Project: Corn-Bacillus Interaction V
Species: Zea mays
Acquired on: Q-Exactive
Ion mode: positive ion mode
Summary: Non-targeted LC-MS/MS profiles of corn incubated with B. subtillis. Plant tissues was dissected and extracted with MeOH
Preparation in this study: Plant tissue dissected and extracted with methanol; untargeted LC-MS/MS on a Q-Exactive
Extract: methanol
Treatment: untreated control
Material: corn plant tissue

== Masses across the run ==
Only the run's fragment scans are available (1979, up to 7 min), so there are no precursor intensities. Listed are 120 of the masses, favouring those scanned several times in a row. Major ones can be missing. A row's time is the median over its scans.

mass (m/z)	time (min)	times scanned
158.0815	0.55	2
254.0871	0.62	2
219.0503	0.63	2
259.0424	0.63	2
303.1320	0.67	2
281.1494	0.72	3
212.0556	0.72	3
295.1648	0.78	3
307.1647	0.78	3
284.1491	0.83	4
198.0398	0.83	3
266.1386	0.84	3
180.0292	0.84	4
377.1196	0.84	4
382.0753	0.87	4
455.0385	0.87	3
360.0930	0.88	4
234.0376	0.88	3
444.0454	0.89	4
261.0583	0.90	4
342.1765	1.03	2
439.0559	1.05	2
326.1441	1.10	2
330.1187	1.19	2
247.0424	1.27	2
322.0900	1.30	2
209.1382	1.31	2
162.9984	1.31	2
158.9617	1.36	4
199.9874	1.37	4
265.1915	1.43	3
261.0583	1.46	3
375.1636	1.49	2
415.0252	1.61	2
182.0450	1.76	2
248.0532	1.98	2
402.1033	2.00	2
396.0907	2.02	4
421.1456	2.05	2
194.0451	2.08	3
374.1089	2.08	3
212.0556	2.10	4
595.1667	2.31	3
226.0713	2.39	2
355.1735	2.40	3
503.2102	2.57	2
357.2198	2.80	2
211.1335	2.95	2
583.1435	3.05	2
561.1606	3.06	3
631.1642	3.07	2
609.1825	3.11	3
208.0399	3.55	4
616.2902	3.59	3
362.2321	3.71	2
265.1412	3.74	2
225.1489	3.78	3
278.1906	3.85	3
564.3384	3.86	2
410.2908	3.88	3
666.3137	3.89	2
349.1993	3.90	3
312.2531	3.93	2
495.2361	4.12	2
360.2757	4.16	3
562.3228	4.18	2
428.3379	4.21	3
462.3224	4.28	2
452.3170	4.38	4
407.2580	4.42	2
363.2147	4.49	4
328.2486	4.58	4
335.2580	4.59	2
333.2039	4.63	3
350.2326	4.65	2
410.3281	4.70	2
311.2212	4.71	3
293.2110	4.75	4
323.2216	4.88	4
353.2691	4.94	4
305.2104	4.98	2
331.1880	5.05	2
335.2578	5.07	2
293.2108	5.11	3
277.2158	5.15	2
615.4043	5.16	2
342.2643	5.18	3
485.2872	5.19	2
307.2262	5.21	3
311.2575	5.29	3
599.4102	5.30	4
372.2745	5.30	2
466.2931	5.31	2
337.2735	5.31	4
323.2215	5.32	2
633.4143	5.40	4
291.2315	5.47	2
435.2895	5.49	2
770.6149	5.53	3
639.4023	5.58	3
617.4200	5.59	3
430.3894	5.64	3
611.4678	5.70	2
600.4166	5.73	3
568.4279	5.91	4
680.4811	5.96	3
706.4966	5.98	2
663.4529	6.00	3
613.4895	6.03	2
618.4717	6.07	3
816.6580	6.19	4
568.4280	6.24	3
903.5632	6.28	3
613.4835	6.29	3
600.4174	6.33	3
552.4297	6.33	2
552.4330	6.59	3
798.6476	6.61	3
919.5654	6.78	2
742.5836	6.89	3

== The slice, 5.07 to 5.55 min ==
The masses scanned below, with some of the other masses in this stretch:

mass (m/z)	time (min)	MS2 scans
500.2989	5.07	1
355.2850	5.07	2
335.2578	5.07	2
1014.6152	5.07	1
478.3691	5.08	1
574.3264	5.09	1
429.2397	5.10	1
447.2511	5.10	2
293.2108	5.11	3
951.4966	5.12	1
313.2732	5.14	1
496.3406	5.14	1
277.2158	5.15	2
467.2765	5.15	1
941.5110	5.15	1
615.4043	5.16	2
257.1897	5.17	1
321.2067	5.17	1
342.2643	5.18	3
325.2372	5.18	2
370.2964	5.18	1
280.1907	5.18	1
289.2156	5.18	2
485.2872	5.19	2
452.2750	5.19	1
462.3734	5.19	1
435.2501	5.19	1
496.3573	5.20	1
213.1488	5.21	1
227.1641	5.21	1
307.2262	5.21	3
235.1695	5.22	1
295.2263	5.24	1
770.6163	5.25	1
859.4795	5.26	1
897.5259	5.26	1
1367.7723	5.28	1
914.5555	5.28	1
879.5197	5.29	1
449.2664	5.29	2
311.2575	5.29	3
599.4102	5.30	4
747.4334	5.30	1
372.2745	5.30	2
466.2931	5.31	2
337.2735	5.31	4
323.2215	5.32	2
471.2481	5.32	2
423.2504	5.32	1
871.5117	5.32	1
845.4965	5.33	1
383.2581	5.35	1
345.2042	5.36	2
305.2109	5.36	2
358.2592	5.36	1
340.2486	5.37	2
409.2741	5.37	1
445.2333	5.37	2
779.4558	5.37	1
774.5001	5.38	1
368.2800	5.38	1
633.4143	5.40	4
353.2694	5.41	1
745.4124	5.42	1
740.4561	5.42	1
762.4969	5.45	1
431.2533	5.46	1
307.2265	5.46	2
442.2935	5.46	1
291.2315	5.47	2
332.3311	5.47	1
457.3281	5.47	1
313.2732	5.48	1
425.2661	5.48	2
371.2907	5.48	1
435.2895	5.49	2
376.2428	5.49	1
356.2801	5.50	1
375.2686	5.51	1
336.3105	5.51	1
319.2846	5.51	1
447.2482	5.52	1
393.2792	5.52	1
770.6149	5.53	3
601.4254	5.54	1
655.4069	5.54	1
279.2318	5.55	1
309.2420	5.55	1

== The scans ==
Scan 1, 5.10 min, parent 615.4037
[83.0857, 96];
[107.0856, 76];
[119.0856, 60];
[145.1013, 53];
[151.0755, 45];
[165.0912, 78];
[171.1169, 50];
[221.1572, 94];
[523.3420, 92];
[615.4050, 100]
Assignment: Ion formula probably C40H55O5+. Confidence 0.67.
Peaks:
  615.4050: C40H55O5+ (precursor)
  523.3420: C33H47O5+ loss of C7H8
  171.1169: C13H15+
  165.0912: C10H13O2+
  151.0755: C9H11O2+
  145.1013: C11H13+
  119.0856: C9H11+
  107.0856: C8H11+
  83.0857: C6H11+

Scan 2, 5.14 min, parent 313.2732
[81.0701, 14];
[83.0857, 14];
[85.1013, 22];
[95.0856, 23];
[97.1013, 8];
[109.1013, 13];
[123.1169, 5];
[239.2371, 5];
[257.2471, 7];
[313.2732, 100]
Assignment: Probably MG 16:0, C19H38O4, as [M+H-H2O]+. Confidence 0.86.
Peaks:
  313.2732: C19H37O3+ (precursor)
  257.2471: C16H33O2+ loss of C3H4O
  239.2371: C16H31O+ loss of C3H6O2
  123.1169: C9H15+
  109.1013: C8H13+
  97.1013: C7H13+
  95.0856: C7H11+
  85.1013: C6H13+
  83.0857: C6H11+
  81.0701: C6H9+

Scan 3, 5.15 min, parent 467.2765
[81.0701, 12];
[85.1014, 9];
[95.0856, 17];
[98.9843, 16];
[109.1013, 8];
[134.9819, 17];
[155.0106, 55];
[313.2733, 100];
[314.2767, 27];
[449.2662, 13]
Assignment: Ion formula probably C22H44O8P+. Confidence 0.86. Class: Glycerophospholipids.
Peaks:
  449.2662: C22H42O7P+ loss of H2O
  313.2733: C19H37O3+
  155.0106: C3H8O5P+
  109.1013: C8H13+
  98.9843: H4O4P+
  95.0856: C7H11+
  85.1014: C6H13+
  81.0701: C6H9+

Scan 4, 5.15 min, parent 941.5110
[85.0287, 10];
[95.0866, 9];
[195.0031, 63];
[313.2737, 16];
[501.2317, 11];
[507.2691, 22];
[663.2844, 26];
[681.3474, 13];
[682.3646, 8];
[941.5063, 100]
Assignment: Low-mass fragments fit 95.0866 C7H11+, 85.0287 C4H5O2+.

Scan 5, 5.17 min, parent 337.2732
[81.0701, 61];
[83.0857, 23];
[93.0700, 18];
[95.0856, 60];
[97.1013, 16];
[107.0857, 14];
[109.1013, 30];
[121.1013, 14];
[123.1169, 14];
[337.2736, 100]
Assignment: Tentatively the lipid MG 18:2 (C21H38O4, [M+H-H2O]+). Confidence 0.58.
Peaks:
  337.2736: C21H37O3+ (precursor)
  123.1169: C9H15+
  109.1013: C8H13+
  107.0857: C8H11+
  97.1013: C7H13+
  95.0856: C7H11+
  93.0700: C7H9+
  83.0857: C6H11+
  81.0701: C6H9+

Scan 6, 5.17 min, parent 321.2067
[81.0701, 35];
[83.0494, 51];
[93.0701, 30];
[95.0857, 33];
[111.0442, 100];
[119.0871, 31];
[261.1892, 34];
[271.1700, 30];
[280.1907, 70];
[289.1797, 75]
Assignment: Tentatively the lipid FA 18:5;O2 methyl ester (C19H28O4, [M+H]+). Confidence 0.55.
Peaks:
  289.1797: C18H25O3+ loss of CH4O
  271.1700: C18H23O2+
  111.0442: C6H7O2+
  95.0857: C7H11+
  93.0701: C7H9+
  83.0494: C5H7O+
  81.0701: C6H9+

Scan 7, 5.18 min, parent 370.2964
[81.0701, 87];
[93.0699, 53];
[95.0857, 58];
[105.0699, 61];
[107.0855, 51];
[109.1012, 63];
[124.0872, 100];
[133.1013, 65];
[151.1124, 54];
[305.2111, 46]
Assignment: Ion C21H40NO4+, likely [M+NH4]+ of C21H36O4; structure open.

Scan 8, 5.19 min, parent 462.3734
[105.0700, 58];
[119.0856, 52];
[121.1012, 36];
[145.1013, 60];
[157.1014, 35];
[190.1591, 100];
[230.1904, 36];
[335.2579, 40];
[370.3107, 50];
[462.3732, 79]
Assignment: Formula candidates: C32H48NO+ 0.88. Top candidate: [M+H]+ of C32H47NO. If C32H48NO+: peaks explained: 370.3107 C25H40NO+, 230.1904 C16H24N+, 190.1591 C13H20N+, 157.1014 C12H13+, 145.1013 C11H13+, 119.0856 C9H11+, 105.0700 C8H9+.

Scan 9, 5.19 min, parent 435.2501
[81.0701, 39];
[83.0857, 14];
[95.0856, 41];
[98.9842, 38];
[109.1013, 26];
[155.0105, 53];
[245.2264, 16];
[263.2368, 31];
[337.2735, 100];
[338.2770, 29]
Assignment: Tentatively the lipid LPA 18:2 (C21H39O7P, [M+H]+). Confidence 0.57.
Peaks:
  337.2735: C21H37O3+ loss of H3PO4
  263.2368: C18H31O+
  245.2264: C18H29+
  155.0105: C3H8O5P+
  109.1013: C8H13+
  98.9842: H4O4P+
  95.0856: C7H11+
  83.0857: C6H11+
  81.0701: C6H9+

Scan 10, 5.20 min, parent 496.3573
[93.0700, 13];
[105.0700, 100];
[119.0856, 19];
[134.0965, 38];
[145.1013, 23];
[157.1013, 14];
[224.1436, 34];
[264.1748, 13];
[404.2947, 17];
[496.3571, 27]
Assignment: Formula candidates: C35H46NO+ 0.74. Top candidate: [M+H]+ of C35H45NO. If C35H46NO+: fragment formulas: 404.2947 C28H38NO+, 264.1748 C19H22N+, 224.1436 C16H18N+, 157.1013 C12H13+, 145.1013 C11H13+, 134.0965 C9H12N+, 119.0856 C9H11+, 105.0700 C8H9+, 93.0700 C7H9+.

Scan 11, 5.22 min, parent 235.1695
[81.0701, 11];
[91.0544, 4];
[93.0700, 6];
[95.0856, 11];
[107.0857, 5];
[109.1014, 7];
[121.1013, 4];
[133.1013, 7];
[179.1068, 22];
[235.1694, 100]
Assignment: Ion C15H23O2+, likely [M+H]+ of C15H22O2; structure open. Confidence 0.85.
Peaks:
  235.1694: C15H23O2+ (precursor)
  179.1068: C11H15O2+ loss of C4H8
  133.1013: C10H13+
  109.1014: C8H13+
  107.0857: C8H11+
  95.0856: C7H11+
  93.0700: C7H9+
  91.0544: C7H7+
  81.0701: C6H9+
Structure candidates for C15H22O2 [M+H]+, most likely first:
  3,5-Ditert-butyl-4-hydroxybenzaldehyde, CC(C)(C)c1cc(C=O)cc(C(C)(C)C)c1O (0.27)
  3,5-Di-tert-butylsalicylaldehyde, CC(C)(C)c1cc(C=O)c(O)c(C(C)(C)C)c1 (0.04)
  none of these (0.69)

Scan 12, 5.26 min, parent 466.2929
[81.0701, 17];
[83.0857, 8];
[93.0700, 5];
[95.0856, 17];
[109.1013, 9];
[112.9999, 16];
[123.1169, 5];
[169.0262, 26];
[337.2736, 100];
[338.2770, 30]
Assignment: Tentatively CCCCCC=CCC=CCCCCCCCC(=O)OCC(O)COP(=O)(O)OC or a related isomer (C22H41O7P, [M+NH4]+). Confidence 0.52. Class: Glycerophospholipids.
Peaks:
  337.2736: C21H37O3+
  169.0262: C4H10O5P+
  123.1169: C9H15+
  112.9999: CH6O4P+
  109.1013: C8H13+
  95.0856: C7H11+
  93.0700: C7H9+
  83.0857: C6H11+
  81.0701: C6H9+

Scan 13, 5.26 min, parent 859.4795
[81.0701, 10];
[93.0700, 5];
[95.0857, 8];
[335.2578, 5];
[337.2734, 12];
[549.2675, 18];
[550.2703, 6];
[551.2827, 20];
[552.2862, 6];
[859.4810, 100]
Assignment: Low-mass fragments fit 95.0857 C7H11+, 93.0700 C7H9+, 81.0701 C6H9+.

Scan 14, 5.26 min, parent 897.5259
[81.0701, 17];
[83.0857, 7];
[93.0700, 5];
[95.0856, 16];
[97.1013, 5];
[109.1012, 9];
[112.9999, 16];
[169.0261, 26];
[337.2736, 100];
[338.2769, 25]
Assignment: Comes out with scan 12, and the two masses fit one molecule, C22H41O7P, as [M+NH4]+ there and [2M+H]+ here. That would make the ion C44H83O14P2+.
Peaks:
  337.2736: C21H37O3+
  169.0261: C4H10O5P+
  112.9999: CH6O4P+
  109.1012: C8H13+
  97.1013: C7H13+
  95.0856: C7H11+
  93.0700: C7H9+
  83.0857: C6H11+
  81.0701: C6H9+

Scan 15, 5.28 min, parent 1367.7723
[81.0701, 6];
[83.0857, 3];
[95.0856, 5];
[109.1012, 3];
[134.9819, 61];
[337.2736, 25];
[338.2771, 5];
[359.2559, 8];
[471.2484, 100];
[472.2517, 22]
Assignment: Low-mass fragments fit 95.0856 C7H11+, 81.0701 C6H9+.

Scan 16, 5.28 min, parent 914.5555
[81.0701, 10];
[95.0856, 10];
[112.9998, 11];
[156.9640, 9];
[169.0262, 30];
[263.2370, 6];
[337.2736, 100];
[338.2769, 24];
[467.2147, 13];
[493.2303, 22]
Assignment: Elutes with scan 12, and the two masses fit one molecule, C22H41O7P, as [M+NH4]+ there and [2M+NH4]+ here. So this ion is probably C44H86NO14P2+.
Peaks:
  337.2736: C21H37O3+
  263.2370: C18H31O+
  169.0262: C4H10O5P+
  112.9998: CH6O4P+
  95.0856: C7H11+
  81.0701: C6H9+

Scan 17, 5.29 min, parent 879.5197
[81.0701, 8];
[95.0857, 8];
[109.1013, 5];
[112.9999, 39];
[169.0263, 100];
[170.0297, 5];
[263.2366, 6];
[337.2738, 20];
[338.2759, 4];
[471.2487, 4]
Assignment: Low-mass fragments fit 109.1013 C8H13+, 95.0857 C7H11+, 81.0701 C6H9+.

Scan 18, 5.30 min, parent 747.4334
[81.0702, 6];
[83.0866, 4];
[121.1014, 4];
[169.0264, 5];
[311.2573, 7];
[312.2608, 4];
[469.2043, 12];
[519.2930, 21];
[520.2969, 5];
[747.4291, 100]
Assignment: Ion formula probably C41H63O12+. Confidence 0.78.
Peaks:
  747.4291: C41H63O12+ (precursor)
  519.2930: C29H43O8+
  311.2573: C19H35O3+
  83.0866: C6H11+
  81.0702: C6H9+

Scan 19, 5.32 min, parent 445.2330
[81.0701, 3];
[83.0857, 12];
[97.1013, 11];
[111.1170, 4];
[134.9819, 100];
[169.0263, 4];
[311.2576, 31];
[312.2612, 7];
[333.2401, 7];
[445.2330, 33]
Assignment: Ion C20H39NaO7P+, likely [M+Na]+ of C20H39O7P; structure open. Confidence 0.82.
Peaks:
  445.2330: C20H39NaO7P+ (precursor)
  333.2401: C19H34NaO3+
  134.9819: CH5NaO4P+
  97.1013: C7H13+
  83.0857: C6H11+
Structure candidates for C20H39O7P [M+Na]+, most likely first:
  CCCCCCC=CCCCCCCCC(=O)OCC(O)COP(=O)(O)OC (in silico) (0.12)
  none of these (0.88)

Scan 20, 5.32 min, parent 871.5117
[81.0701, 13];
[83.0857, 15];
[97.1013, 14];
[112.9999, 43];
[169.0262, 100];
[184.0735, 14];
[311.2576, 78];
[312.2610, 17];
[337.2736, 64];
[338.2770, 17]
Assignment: Ion formula probably C40H82NaO14P2+. A better scan would help confirm this. Confidence 0.67.
Peaks:
  97.1013: C7H13+
  83.0857: C6H11+
  81.0701: C6H9+

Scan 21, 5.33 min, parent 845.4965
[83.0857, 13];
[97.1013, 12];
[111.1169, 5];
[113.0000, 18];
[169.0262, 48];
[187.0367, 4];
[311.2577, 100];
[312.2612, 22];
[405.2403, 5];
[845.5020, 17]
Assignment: Ion C40H79O14P2+, likely [2M+H]+ of C20H39O7P; structure open. This ion alone may not settle the call. Confidence 0.81.
Peaks:
  845.5020: C40H79O14P2+ (precursor)
  405.2403: C20H38O6P+
  311.2577: C19H35O3+
  187.0367: C4H12O6P+
  169.0262: C4H10O5P+
  113.0000: CH6O4P+
  111.1169: C8H15+
  97.1013: C7H13+
  83.0857: C6H11+

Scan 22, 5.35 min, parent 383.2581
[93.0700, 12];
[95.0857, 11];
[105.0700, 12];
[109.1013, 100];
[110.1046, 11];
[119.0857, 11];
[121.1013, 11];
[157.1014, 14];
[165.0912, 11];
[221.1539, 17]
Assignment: Ion C25H35O3+, likely [M+H]+ of C25H34O3; structure open. Confidence 0.90.
Peaks:
  221.1539: C14H21O2+
  165.0912: C10H13O2+
  157.1014: C12H13+
  119.0857: C9H11+
  109.1013: C8H13+
  105.0700: C8H9+
  95.0857: C7H11+
  93.0700: C7H9+

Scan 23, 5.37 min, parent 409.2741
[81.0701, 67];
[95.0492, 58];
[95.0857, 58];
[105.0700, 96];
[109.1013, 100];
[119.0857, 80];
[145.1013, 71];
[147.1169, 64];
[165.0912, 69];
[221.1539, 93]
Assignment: Ion C27H37O3+, likely [M+H]+ of C27H36O3; structure open. Confidence 0.80.
Peaks:
  221.1539: C14H21O2+
  165.0912: C10H13O2+
  147.1169: C11H15+
  145.1013: C11H13+
  119.0857: C9H11+
  109.1013: C8H13+
  105.0700: C8H9+
  95.0857: C7H11+
  95.0492: C6H7O+
  81.0701: C6H9+
Structure candidates for C27H36O3 [M+H]+, most likely first:
  Apo-10'-violaxanthal, CC(C=CC=O)=CC=CC=C(C)C=CC=C(C)C=CC12OC1(C)CC(O)CC2(C)C (0.23)
  CC(C=CC=O)=CC=CC=C(C)C=CC=C(C)C1C=C2C(C)(C)CC(O)CC2(C)O1 (in silico) (0.05)
  CC(=O)CCCC(C)(C)C(=O)C=CC(C)=CC=CC(C)=CC=CC=C(C)C=CC=O (0.03)
  none of these (0.69)

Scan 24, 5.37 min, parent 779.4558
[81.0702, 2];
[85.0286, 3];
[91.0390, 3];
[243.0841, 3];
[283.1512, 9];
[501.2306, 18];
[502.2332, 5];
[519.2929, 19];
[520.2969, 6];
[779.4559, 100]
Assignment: Ion C40H68NaO13+, likely [M+Na]+ of C40H68O13; structure open. Confidence 0.77.
Peaks:
  779.4559: C40H68NaO13+ (precursor)
  283.1512: C13H24NaO5+
  243.0841: C9H16NaO6+
  91.0390: C3H7O3+
  85.0286: C4H5O2+
  81.0702: C6H9+

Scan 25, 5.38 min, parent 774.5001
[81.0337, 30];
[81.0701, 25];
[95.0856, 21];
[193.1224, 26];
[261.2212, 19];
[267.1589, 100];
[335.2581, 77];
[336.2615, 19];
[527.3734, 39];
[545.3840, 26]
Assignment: Comes out with scan 24, and together they fit one molecule, C40H68O13, as [M+Na]+ there and [M+NH4]+ here. So this ion is probably C40H72NO13+.
Peaks:
  335.2581: C21H35O3+
  267.1589: C15H23O4+
  261.2212: C18H29O+
  193.1224: C12H17O2+
  95.0856: C7H11+
  81.0701: C6H9+
  81.0337: C5H5O+

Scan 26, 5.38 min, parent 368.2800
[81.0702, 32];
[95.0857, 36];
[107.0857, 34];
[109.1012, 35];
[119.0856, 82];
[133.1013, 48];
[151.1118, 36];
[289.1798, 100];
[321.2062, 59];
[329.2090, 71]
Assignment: Ion C21H38NO4+, likely [M+NH4]+ of C21H34O4; structure open. Confidence 0.77.
Peaks:
  151.1118: C10H15O+
  133.1013: C10H13+
  119.0856: C9H11+
  109.1012: C8H13+
  107.0857: C8H11+
  95.0857: C7H11+
  81.0702: C6H9+

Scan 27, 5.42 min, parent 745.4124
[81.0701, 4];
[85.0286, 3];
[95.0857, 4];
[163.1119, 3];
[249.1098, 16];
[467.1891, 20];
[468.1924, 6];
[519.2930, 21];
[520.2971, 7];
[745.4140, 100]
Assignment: Ion formula probably C39H62NaO12+. Confidence 0.59.
Peaks:
  745.4140: C39H62NaO12+ (precursor)
  249.1098: C12H18NaO4+
  163.1119: C11H15O+
  95.0857: C7H11+
  85.0286: C4H5O2+
  81.0701: C6H9+

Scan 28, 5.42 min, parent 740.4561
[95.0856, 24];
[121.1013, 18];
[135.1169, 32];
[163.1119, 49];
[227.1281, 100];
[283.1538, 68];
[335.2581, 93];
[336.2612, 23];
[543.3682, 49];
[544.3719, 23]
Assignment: Ion formula probably C39H66NO12+. Confidence 0.64.
Peaks:
  543.3682: C33H51O6+
  335.2581: C21H35O3+
  283.1538: C15H23O5+
  227.1281: C12H19O4+
  163.1119: C11H15O+
  135.1169: C10H15+
  95.0856: C7H11+

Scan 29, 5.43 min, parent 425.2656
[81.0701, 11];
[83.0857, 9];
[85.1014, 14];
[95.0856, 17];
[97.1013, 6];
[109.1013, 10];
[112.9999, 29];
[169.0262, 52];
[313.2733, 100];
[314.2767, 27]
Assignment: Tentatively CCCCCCCCCCCCCCCC(=O)OCC(O)COP(=O)(O)OC or a related isomer (C20H41O7P, [M+H]+). Confidence 0.62. Class: Glycerophospholipids.
Peaks:
  313.2733: C19H37O3+
  169.0262: C4H10O5P+
  112.9999: CH6O4P+
  109.1013: C8H13+
  97.1013: C7H13+
  95.0856: C7H11+
  85.1014: C6H13+
  83.0857: C6H11+
  81.0701: C6H9+

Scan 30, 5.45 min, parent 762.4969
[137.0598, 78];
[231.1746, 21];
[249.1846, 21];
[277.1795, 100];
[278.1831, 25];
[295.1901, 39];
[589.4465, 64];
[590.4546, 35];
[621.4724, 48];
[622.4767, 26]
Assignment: No confident match or formula.

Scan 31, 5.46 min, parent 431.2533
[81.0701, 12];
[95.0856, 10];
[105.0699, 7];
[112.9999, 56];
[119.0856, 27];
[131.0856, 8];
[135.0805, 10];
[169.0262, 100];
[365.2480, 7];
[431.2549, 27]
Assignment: Low-mass fragments fit 131.0856 C10H11+, 119.0856 C9H11+, 105.0699 C8H9+, 95.0856 C7H11+, 81.0701 C6H9+.

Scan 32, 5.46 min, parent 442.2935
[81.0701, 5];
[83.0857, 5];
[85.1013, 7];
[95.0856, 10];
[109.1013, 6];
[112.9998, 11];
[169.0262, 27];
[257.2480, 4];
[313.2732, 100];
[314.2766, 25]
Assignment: Elutes with scan 29, and the two masses fit one molecule, C20H41O7P, as [M+H]+ there and [M+NH4]+ here. Tentatively CCCCCCCCCCCCCCCC(=O)OCC(O)COP(=O)(O)OC or a related isomer (C20H41O7P, [M+NH4]+). Confidence 0.53. Class: Glycerophospholipids.
Peaks:
  313.2732: C19H37O3+
  257.2480: C16H33O2+
  169.0262: C4H10O5P+
  112.9998: CH6O4P+
  109.1013: C8H13+
  95.0856: C7H11+
  85.1013: C6H13+
  83.0857: C6H11+
  81.0701: C6H9+

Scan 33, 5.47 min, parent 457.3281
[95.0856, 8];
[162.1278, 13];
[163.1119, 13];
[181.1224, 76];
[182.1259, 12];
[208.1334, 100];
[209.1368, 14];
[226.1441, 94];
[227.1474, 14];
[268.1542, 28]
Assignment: Ion formula probably C24H45N2O6+. Confidence 0.62.
Peaks:
  268.1542: C14H22NO4+
  226.1441: C12H20NO3+
  208.1334: C12H18NO2+
  181.1224: C11H17O2+
  163.1119: C11H15O+
  162.1278: C11H16N+
  95.0856: C7H11+

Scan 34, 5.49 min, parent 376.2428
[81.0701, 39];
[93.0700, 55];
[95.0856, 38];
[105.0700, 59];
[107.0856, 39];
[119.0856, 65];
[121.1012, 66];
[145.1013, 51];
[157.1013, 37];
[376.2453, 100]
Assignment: Formula candidates: C21H34N3OS+ 0.10. Low-mass fragments fit 157.1013 C12H13+, 145.1013 C11H13+, 119.0856 C9H11+, 107.0856 C8H11+, 105.0700 C8H9+, 95.0856 C7H11+, 93.0700 C7H9+, 81.0701 C6H9+.

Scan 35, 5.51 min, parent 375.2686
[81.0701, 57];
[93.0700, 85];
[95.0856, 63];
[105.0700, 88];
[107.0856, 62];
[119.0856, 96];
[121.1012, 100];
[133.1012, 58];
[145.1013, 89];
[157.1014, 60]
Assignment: Ion formula probably C27H35O+. Confidence 0.74.
Peaks:
  157.1014: C12H13+
  145.1013: C11H13+
  133.1012: C10H13+
  119.0856: C9H11+
  107.0856: C8H11+
  105.0700: C8H9+
  95.0856: C7H11+
  93.0700: C7H9+
  81.0701: C6H9+
Structure candidates, most likely first:
  3-hydroxy-10'-apo-alpha-carotenal, CC(C=CC=O)=CC=CC=C(C)C=CC=C(C)C=CC1C(C)=CC(O)CC1(C)C as [M+H-H2O]+ (0.13)
  CC(C=CC=O)=CC=CC=C(C)C=CC=C(C)C=CC1C(C)=CC=CC1(C)C as [M+H]+ (in silico) (0.09)
  none of these (0.78)

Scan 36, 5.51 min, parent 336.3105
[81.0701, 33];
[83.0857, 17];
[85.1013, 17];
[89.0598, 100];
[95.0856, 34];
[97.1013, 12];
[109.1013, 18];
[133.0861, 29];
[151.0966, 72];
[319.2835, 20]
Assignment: Likely Triethylene Glycol Monododecyl Ether, CCCCCCCCCCCCOCCOCCOCCO or a close isomer (C18H38O4, [M+NH4]+). Confidence 0.78. Class: Organooxygen compounds.
Peaks:
  319.2835: C18H39O4+ loss of NH3
  151.0966: C6H15O4+
  109.1013: C8H13+
  97.1013: C7H13+
  95.0856: C7H11+
  85.1013: C6H13+
  83.0857: C6H11+
  81.0701: C6H9+

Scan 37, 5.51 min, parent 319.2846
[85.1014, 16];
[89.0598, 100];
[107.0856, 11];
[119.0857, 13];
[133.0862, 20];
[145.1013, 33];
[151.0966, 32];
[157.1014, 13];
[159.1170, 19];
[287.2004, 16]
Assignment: Elutes with scan 36, and the two masses fit one molecule, C18H38O4, as [M+NH4]+ there and [M+H]+ here. Tentatively Triethylene Glycol Monododecyl Ether, CCCCCCCCCCCCOCCOCCOCCO or a related isomer (C18H38O4, [M+H]+). This ion alone may not settle the call. Confidence 0.56.
Peaks:
  151.0966: C6H15O4+
  119.0857: C9H11+
  107.0856: C8H11+
  85.1014: C6H13+

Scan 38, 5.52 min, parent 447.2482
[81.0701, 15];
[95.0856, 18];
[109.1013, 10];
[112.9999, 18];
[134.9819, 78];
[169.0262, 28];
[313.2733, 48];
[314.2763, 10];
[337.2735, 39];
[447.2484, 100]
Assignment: Comes out with scan 29, and the two masses fit one molecule, C20H41O7P, as [M+H]+ there and [M+Na]+ here. Tentatively CCCCCCCCCCCCCCCC(=O)OCC(O)COP(=O)(O)OC or a related isomer (C20H41O7P, [M+Na]+). Confidence 0.52.
Peaks:
  447.2484: C20H41NaO7P+ (precursor)
  337.2735: C19H38NaO3+
  313.2733: C19H37O3+
  134.9819: CH5NaO4P+
  109.1013: C8H13+
  95.0856: C7H11+
  81.0701: C6H9+
Structure candidates for C20H41O7P [M+Na]+, most likely first:
  CCCCCCCCCCCCCCCC(=O)OCC(O)COP(=O)(O)OC (0.41)
  CCCCCCCCCCCCCCCC(=O)OC(CO)COP(=O)(O)OC (in silico) (0.03)
  none of these (0.56)

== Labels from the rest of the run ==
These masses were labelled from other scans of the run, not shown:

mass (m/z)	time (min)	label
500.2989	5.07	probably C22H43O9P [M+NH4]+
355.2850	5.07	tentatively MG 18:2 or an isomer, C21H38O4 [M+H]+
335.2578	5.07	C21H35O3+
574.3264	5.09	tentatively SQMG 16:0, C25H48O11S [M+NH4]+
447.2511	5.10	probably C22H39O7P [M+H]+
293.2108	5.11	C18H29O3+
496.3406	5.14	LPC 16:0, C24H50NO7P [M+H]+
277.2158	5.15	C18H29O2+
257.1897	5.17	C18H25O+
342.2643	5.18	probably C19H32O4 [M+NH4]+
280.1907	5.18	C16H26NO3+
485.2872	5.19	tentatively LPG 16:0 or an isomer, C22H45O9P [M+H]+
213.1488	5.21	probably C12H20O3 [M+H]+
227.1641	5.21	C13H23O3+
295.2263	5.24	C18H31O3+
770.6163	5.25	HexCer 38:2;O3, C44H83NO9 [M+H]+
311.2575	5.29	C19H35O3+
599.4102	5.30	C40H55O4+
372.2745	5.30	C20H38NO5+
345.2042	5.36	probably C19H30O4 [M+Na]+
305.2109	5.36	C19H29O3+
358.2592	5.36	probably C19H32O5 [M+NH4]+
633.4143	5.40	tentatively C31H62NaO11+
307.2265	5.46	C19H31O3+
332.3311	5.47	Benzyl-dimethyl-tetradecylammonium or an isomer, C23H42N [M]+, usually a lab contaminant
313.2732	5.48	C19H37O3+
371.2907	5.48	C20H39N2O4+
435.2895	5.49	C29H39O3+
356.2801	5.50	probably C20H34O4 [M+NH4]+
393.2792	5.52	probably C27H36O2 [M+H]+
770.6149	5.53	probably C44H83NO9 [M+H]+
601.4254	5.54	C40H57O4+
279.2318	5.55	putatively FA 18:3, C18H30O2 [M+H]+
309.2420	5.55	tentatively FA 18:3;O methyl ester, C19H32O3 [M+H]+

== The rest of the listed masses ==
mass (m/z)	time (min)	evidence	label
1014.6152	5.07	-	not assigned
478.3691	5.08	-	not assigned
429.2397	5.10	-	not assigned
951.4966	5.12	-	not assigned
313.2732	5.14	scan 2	likely MG 16:0, C19H38O4 [M+H-H2O]+
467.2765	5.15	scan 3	tentatively C22H44O8P+
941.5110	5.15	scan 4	not assigned
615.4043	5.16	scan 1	tentatively C40H55O5+
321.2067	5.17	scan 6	tentatively FA 18:5;O2 methyl ester, C19H28O4 [M+H]+
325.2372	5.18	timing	probably [M+H]+ of the molecule that gives 342.2643 (C19H32O4)
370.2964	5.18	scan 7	probably C21H36O4 [M+NH4]+
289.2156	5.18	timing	probably [M+H-2H2O]+ of the molecule that gives 342.2643 (C19H32O4)
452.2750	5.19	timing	probably [M+NH4]+ of the molecule that gives 435.2501 (tentatively LPA 18:2)
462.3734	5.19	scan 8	not assigned
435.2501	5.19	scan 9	tentatively LPA 18:2, C21H39O7P [M+H]+
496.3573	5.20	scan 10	not assigned
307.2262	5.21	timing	probably [M+H-H2O]+ of the molecule that gives 342.2643 (C19H32O4)
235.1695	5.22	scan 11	probably C15H22O2 [M+H]+
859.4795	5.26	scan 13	not assigned
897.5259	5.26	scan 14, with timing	probably [2M+H]+ of the molecule that gives 466.2931 (tentatively CCCCCC=CCC=CCCCCCCCC(=O)OCC(O)COP(=O)(O)OC or an isomer)
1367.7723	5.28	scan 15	not assigned
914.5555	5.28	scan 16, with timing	probably [2M+NH4]+ of the molecule that gives 466.2931 (tentatively CCCCCC=CCC=CCCCCCCCC(=O)OCC(O)COP(=O)(O)OC or an isomer)
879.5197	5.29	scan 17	not assigned
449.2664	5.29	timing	probably [M+H]+ of the molecule that gives 466.2931 (tentatively CCCCCC=CCC=CCCCCCCCC(=O)OCC(O)COP(=O)(O)OC or an isomer)
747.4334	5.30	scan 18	tentatively C41H63O12+
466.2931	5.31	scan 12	tentatively CCCCCC=CCC=CCCCCCCCC(=O)OCC(O)COP(=O)(O)OC or an isomer, C22H41O7P [M+NH4]+
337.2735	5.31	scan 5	tentatively MG 18:2, C21H38O4 [M+H-H2O]+
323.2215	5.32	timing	probably [M+H]+ of the molecule that gives 345.2042 (C19H30O4)
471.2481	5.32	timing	probably [M+Na]+ of the molecule that gives 466.2931 (tentatively CCCCCC=CCC=CCCCCCCCC(=O)OCC(O)COP(=O)(O)OC or an isomer)
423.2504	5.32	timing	probably [M+H]+ of the molecule that gives 445.2333 (C20H39O7P)
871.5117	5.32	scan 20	tentatively C40H82NaO14P2+
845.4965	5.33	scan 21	probably C20H39O7P [2M+H]+
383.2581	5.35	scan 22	probably C25H34O3 [M+H]+
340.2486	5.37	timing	probably [M+NH4]+ of the molecule that gives 345.2042 (C19H30O4)
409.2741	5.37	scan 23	probably C27H36O3 [M+H]+
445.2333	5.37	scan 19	probably C20H39O7P [M+Na]+
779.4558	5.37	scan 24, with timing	probably [M+Na]+ of the molecule that gives 774.5001 (C40H68O13)
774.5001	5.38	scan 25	probably C40H68O13 [M+NH4]+
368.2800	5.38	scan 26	probably C21H34O4 [M+NH4]+
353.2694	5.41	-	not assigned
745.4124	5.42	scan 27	tentatively C39H62NaO12+
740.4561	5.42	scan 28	tentatively C39H66NO12+
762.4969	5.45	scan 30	not assigned
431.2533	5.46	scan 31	not assigned
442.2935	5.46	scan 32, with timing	probably [M+NH4]+ of the molecule that gives 425.2661 (tentatively CCCCCCCCCCCCCCCC(=O)OCC(O)COP(=O)(O)OC or an isomer)
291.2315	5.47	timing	probably [M+H-H2O]+ of the molecule that gives 309.2420 (tentatively FA 18:3;O methyl ester)
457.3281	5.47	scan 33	tentatively C24H45N2O6+
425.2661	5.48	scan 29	tentatively CCCCCCCCCCCCCCCC(=O)OCC(O)COP(=O)(O)OC or an isomer, C20H41O7P [M+H]+
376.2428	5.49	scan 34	not assigned
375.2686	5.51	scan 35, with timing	probably [M+H-H2O]+ of the molecule that gives 393.2792 (C27H36O2)
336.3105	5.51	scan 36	likely Triethylene Glycol Monododecyl Ether or an isomer, C18H38O4 [M+NH4]+, usually a lab contaminant
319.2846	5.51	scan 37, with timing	probably [M+H]+ of the molecule that gives 336.3105 (likely Triethylene Glycol Monododecyl Ether or an isomer), usually a lab contaminant
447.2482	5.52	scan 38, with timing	probably [M+Na]+ of the molecule that gives 425.2661 (tentatively CCCCCCCCCCCCCCCC(=O)OCC(O)COP(=O)(O)OC or an isomer)
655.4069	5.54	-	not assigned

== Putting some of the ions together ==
- At 5.18 min, 4 masses probably come from one molecule, C19H32O4: 342.2643 [M+NH4]+, 325.2372 [M+H]+, 307.2262 [M+H-H2O]+ and 289.2156 [M+H-2H2O]+.
- At 5.19 min, 2 masses probably come from one molecule, tentatively LPA 18:2 (C21H39O7P): 435.2501 [M+H]+ and 452.2750 [M+NH4]+.
- At 5.31 min, 5 masses probably come from one molecule, tentatively CCCCCC=CCC=CCCCCCCCC(=O)OCC(O)COP(=O)(O)OC or an isomer (C22H41O7P): 466.2931 [M+NH4]+, 449.2664 [M+H]+, 471.2481 [M+Na]+, 897.5259 [2M+H]+ and 914.5555 [2M+NH4]+.
- At 5.36 min, 3 masses probably come from one molecule, C19H30O4: 345.2042 [M+Na]+, 323.2215 [M+H]+ and 340.2486 [M+NH4]+.
- At 5.37 min, 2 masses probably come from one molecule, C20H39O7P: 445.2333 [M+Na]+ and 423.2504 [M+H]+.
- At 5.38 min, 2 masses probably come from one molecule, C40H68O13: 774.5001 [M+NH4]+ and 779.4558 [M+Na]+.
- At 5.48 min, 3 masses probably come from one molecule, tentatively CCCCCCCCCCCCCCCC(=O)OCC(O)COP(=O)(O)OC or an isomer (C20H41O7P): 425.2661 [M+H]+, 447.2482 [M+Na]+ and 442.2935 [M+NH4]+.
- At 5.51 min, 2 masses probably come from one molecule, likely Triethylene Glycol Monododecyl Ether or an isomer (C18H38O4), usually a lab contaminant: 336.3105 [M+NH4]+ and 319.2846 [M+H]+.
- At 5.52 min, 2 masses probably come from one molecule, C27H36O2: 393.2792 [M+H]+ and 375.2686 [M+H-H2O]+.
- At 5.55 min, 2 masses probably come from one molecule, tentatively FA 18:3;O methyl ester (C19H32O3): 309.2420 [M+H]+ and 291.2315 [M+H-H2O]+.